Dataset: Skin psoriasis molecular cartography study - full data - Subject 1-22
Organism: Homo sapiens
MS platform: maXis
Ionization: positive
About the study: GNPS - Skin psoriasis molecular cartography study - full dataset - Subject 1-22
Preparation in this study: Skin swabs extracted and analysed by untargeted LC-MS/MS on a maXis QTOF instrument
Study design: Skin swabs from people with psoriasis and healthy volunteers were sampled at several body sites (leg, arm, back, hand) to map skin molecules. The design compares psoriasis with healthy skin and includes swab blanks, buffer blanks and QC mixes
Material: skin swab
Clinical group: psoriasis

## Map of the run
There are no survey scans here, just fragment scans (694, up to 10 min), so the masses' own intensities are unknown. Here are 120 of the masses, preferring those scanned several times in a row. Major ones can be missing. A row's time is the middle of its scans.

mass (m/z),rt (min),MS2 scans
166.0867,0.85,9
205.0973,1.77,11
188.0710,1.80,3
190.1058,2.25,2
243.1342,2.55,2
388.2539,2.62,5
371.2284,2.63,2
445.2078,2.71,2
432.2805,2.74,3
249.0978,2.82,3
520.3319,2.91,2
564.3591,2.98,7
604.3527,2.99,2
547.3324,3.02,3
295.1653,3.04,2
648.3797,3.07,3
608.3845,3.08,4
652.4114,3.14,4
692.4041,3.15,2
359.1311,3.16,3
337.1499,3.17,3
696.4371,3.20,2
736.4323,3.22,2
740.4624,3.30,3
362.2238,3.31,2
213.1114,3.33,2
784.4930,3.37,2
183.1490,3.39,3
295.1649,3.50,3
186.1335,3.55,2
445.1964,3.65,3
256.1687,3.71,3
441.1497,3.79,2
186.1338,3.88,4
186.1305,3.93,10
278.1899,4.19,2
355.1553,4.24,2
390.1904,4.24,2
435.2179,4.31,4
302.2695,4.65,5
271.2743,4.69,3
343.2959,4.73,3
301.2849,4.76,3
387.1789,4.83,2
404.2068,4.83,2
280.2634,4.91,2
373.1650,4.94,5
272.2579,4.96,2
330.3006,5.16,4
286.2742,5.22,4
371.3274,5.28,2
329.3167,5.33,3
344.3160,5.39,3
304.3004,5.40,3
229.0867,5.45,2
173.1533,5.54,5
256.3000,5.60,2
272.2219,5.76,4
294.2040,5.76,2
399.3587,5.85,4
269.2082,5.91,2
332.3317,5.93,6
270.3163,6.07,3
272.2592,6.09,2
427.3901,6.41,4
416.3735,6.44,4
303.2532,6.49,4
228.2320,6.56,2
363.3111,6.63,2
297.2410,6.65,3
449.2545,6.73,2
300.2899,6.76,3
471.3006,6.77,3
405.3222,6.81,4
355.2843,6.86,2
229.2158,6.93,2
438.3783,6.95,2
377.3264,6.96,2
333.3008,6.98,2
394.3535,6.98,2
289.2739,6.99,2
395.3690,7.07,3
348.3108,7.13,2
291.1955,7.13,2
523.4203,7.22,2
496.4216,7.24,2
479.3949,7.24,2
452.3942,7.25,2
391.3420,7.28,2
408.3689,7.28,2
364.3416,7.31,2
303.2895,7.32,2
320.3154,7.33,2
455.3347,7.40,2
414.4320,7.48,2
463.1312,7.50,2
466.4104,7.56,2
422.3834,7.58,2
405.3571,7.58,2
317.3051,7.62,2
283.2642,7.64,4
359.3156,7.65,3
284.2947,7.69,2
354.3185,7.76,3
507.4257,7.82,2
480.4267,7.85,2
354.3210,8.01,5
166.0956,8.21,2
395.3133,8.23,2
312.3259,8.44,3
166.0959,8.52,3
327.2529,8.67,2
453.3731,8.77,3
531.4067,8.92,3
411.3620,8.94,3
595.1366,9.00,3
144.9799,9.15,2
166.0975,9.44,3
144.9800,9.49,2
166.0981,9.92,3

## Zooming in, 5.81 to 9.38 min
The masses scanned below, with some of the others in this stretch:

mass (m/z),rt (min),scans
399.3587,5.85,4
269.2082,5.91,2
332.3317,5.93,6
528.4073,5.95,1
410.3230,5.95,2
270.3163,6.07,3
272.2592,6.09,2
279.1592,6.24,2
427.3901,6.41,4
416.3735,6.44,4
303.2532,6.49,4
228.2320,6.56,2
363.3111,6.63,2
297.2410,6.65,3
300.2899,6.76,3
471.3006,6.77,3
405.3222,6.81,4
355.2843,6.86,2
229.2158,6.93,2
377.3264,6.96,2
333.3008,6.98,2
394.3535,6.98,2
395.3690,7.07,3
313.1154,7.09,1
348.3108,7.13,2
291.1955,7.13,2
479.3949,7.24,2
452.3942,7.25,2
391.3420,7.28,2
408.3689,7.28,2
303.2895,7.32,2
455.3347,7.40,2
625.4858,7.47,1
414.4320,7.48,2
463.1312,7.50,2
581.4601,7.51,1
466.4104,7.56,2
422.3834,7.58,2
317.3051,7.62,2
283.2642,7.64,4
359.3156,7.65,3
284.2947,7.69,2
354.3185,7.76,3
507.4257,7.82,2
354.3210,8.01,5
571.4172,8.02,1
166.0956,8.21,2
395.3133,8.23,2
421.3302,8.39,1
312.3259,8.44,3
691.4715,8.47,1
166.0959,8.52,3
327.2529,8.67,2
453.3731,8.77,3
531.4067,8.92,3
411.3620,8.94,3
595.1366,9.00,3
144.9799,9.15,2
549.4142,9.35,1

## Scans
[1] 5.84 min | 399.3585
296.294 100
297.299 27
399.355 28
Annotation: Tentatively pendecamaine, CCCCCCCCCCCCCCCC(=O)NCCC[N+](C)(C)CC(=O)[O-] or a related isomer (C23H46N2O3, [M+H]+). Class: Carboxylic acids and derivatives.
Fragment ions:
- 296.294: C19H38NO+
- 399.355: precursor

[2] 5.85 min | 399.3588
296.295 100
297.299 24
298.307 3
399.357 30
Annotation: Likely pendecamaine, CCCCCCCCCCCCCCCC(=O)NCCC[N+](C)(C)CC(=O)[O-] or a close isomer (C23H46N2O3, [M+H]+). Class: Carboxylic acids and derivatives.
Fragment ions:
- 296.295: C19H38NO+
- 399.357: precursor

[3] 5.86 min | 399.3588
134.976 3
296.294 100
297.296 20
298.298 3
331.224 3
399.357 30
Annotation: Likely pendecamaine, CCCCCCCCCCCCCCCC(=O)NCCC[N+](C)(C)CC(=O)[O-] or a close isomer (C23H46N2O3, [M+H]+).
Fragment ions:
- 296.294: C19H38NO+
- 399.357: precursor

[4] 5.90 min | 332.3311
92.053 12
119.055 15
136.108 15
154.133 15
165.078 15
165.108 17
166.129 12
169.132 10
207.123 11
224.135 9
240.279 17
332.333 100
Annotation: Tentative composition C23H42N+.

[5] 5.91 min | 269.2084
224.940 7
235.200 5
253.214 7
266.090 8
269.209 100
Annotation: Tentative composition C14H30NaO3+.

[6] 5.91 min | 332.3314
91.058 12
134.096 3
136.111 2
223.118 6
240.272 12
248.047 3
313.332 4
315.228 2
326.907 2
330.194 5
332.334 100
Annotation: Composition C23H42N+; not identified further.

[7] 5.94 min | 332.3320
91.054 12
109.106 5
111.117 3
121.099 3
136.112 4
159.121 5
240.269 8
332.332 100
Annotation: Tentatively Benzyl-dimethyl-tetradecylammonium, CCCCCCCCCCCCCC[N+](C)(C)Cc1ccccc1 or a related isomer (C23H42N, [M]+). Class: Benzene and substituted derivatives.
Fragment ions:
- 91.054: C7H7+
- 111.117: C8H15+
- 136.112: C9H14N+
- 240.269: C16H34N+ (C7H8 lost)
- 332.332: precursor

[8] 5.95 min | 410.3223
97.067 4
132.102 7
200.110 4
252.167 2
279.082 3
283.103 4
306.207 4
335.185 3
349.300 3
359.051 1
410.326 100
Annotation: Tentative composition C22H45NNaO4+. This ion alone may not settle the call.

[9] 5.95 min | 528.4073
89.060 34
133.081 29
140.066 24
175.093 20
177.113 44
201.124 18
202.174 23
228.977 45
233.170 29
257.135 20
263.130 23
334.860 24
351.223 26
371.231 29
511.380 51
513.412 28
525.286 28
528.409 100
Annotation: Tentative composition C26H58NO9+. Some main peaks are unassigned, so the spectrum may be mixed.

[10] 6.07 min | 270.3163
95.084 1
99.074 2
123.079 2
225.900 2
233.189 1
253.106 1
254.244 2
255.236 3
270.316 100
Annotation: Tentative composition C18H40N+.

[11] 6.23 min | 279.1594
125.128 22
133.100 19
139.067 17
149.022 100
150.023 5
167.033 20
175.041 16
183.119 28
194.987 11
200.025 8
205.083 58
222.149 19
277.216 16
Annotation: Tentatively Dibutyl phthalate, CCCCOC(=O)c1ccccc1C(=O)OCCCC or a related isomer (C16H22O4, [M+H]+). Some main peaks are unassigned, so the spectrum may be mixed.

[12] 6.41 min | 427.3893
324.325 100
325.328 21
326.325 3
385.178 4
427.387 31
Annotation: Tentatively carboxymethyl-dimethyl-[3-(octadecanoylamino)propyl]azanium, CCCCCCCCCCCCCCCCCC(=O)NCCC[N+](C)(C)CC(=O)[O-] or a related isomer (C25H50N2O3, [M+H]+).
Fragment ions:
- 324.325: C21H42NO+
- 427.387: precursor

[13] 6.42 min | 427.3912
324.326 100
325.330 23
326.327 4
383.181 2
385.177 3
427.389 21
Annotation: Tentatively carboxymethyl-dimethyl-[3-(octadecanoylamino)propyl]azanium, CCCCCCCCCCCCCCCCCC(=O)NCCC[N+](C)(C)CC(=O)[O-] or a related isomer (C25H50N2O3, [M+H]+).
Fragment ions:
- 324.326: C21H42NO+
- 427.389: precursor

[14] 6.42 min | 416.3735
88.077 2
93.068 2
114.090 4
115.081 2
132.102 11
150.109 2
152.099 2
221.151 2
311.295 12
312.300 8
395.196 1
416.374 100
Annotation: Tentatively CCCCCCCCCCCCCCCCCC(=O)OCCN(CCO)CCO or a related isomer (C24H49NO4, [M+H]+). Class: Fatty Acyls.
Fragment ions:
- 114.090: C6H12NO+
- 132.102: C6H14NO2+
- 311.295: C20H39O2+
- 416.374: precursor

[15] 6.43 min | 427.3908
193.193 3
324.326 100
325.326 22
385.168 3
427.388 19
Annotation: Tentatively carboxymethyl-dimethyl-[3-(octadecanoylamino)propyl]azanium, CCCCCCCCCCCCCCCCCC(=O)NCCC[N+](C)(C)CC(=O)[O-] or a related isomer (C25H50N2O3, [M+H]+). This scan alone may not settle the call.
Fragment ions:
- 324.326: C21H42NO+
- 427.388: precursor

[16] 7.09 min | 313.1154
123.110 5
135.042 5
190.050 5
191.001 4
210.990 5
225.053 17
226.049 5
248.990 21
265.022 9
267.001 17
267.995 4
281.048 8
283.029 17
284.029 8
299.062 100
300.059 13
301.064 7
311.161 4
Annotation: Reads as siloxane background ion.

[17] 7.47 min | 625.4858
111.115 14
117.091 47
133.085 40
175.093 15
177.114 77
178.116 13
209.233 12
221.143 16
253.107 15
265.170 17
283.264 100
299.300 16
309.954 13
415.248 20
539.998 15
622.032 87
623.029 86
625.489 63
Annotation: Tentative composition C33H69O10+. This ion alone may not settle the call. Some main peaks are unassigned, so the spectrum may be mixed.

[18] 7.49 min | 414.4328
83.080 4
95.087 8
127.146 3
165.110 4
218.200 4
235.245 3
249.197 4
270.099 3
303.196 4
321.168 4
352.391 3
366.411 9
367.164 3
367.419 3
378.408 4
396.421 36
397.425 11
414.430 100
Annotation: Tentative composition C26H56NO2+. This scan alone may not settle the call.
Fragment ions:
- 95.087: C7H11+
- 352.391: C24H50N+ (C2H6O2 lost)
- 366.411: C25H52N+ (CH4O2 lost)
- 378.408: C26H52N+ (2 H2O lost)
- 396.421: C26H54NO+ (H2O lost)
- 414.430: precursor

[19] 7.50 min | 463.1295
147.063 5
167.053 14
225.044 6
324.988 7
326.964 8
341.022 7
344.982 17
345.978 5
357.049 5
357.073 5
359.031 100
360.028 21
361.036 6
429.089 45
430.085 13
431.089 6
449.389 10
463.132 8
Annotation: Reads as siloxane background ion.

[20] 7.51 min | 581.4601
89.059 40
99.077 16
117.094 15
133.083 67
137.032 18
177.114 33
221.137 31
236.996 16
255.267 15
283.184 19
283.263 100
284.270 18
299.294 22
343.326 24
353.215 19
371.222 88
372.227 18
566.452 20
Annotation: Tentative composition C31H65O9+. This scan alone may not settle the call.

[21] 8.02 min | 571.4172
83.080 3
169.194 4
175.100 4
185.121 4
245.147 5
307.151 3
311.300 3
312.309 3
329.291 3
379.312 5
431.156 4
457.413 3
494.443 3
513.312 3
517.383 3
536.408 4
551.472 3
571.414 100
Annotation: Composition C30H60NaO8+; not identified further. This ion alone may not settle the call.

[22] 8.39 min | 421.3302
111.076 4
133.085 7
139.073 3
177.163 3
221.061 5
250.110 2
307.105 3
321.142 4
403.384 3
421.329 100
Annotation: Ion C26H45O4+, likely [M+H]+ of C26H44O4; structure open.

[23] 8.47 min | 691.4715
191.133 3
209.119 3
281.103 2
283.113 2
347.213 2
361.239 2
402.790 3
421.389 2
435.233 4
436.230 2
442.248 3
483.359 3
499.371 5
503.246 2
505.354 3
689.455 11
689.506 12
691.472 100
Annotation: Unassigned.

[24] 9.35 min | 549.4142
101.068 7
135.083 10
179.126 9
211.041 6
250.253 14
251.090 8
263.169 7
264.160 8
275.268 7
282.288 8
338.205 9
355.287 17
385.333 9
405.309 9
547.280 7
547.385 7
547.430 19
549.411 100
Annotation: Tentative composition C31H58NaO6+. This scan alone may not settle the call.

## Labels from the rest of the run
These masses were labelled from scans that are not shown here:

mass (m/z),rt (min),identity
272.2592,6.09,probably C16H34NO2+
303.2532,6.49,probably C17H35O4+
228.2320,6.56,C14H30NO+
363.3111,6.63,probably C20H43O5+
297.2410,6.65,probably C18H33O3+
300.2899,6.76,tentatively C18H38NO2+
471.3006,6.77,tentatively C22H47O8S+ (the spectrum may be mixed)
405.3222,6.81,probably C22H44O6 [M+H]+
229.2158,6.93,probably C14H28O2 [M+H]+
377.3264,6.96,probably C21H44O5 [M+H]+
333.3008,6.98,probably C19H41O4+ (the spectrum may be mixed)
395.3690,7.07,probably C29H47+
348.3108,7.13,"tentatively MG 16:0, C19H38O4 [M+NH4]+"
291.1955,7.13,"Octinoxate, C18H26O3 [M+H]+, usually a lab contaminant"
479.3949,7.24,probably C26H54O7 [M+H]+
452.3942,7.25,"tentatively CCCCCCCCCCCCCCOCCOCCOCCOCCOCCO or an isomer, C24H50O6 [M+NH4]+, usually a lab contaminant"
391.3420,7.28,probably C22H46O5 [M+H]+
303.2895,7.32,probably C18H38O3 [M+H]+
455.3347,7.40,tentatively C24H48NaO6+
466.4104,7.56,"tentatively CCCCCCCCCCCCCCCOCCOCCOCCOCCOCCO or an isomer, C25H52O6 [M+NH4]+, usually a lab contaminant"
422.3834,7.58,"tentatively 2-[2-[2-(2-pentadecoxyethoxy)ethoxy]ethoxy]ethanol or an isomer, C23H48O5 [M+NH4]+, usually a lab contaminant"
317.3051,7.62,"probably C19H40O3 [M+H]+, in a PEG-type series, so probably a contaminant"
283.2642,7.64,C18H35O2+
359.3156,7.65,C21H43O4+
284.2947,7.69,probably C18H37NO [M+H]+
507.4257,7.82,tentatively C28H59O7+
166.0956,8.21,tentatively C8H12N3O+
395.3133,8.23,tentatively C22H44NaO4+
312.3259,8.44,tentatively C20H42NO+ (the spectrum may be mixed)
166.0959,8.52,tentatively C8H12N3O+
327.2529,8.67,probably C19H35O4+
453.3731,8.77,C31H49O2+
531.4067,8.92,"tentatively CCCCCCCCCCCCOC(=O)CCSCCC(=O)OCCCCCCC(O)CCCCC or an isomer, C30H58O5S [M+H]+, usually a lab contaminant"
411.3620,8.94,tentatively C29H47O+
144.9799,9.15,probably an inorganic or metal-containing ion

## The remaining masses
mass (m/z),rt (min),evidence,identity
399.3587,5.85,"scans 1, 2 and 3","likely pendecamaine or an isomer, C23H46N2O3 [M+H]+, usually a lab contaminant"
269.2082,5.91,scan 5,tentatively C14H30NaO3+
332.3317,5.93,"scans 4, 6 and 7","tentatively Benzyl-dimethyl-tetradecylammonium or an isomer, C23H42N [M]+, usually a lab contaminant"
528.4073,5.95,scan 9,tentatively C26H58NO9+ (the spectrum may be mixed)
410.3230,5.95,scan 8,tentatively C22H45NNaO4+
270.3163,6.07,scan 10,tentatively C18H40N+
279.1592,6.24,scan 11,"tentatively Dibutyl phthalate or an isomer, C16H22O4 [M+H]+ (the spectrum may be mixed), usually a lab contaminant"
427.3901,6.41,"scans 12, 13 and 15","tentatively carboxymethyl-dimethyl-[3-(octadecanoylamino)propyl]azanium or an isomer, C25H50N2O3 [M+H]+, usually a lab contaminant"
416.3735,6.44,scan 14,"tentatively CCCCCCCCCCCCCCCCCC(=O)OCCN(CCO)CCO or an isomer, C24H49NO4 [M+H]+, usually a lab contaminant"
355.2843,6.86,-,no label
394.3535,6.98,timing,probably [M+NH4]+ of the molecule that gives 377.3264 (C21H44O5)
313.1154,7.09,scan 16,probably a siloxane background ion
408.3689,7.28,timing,probably [M+NH4]+ of the molecule that gives 391.3420 (C22H46O5)
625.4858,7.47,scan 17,tentatively C33H69O10+ (the spectrum may be mixed)
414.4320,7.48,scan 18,tentatively C26H56NO2+
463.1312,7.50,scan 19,probably a siloxane background ion
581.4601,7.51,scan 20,tentatively C31H65O9+
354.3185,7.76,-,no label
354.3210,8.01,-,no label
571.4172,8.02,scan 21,probably C30H60NaO8+
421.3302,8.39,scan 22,probably C26H44O4 [M+H]+
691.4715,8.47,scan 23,no label
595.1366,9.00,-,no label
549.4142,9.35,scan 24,tentatively C31H58NaO6+

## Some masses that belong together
- At 6.96 min, 2 masses probably come from one molecule, C21H44O5: 377.3264 [M+H]+ and 394.3535 [M+NH4]+.
- At 7.28 min, 2 masses probably come from one molecule, C22H46O5: 391.3420 [M+H]+ and 408.3689 [M+NH4]+.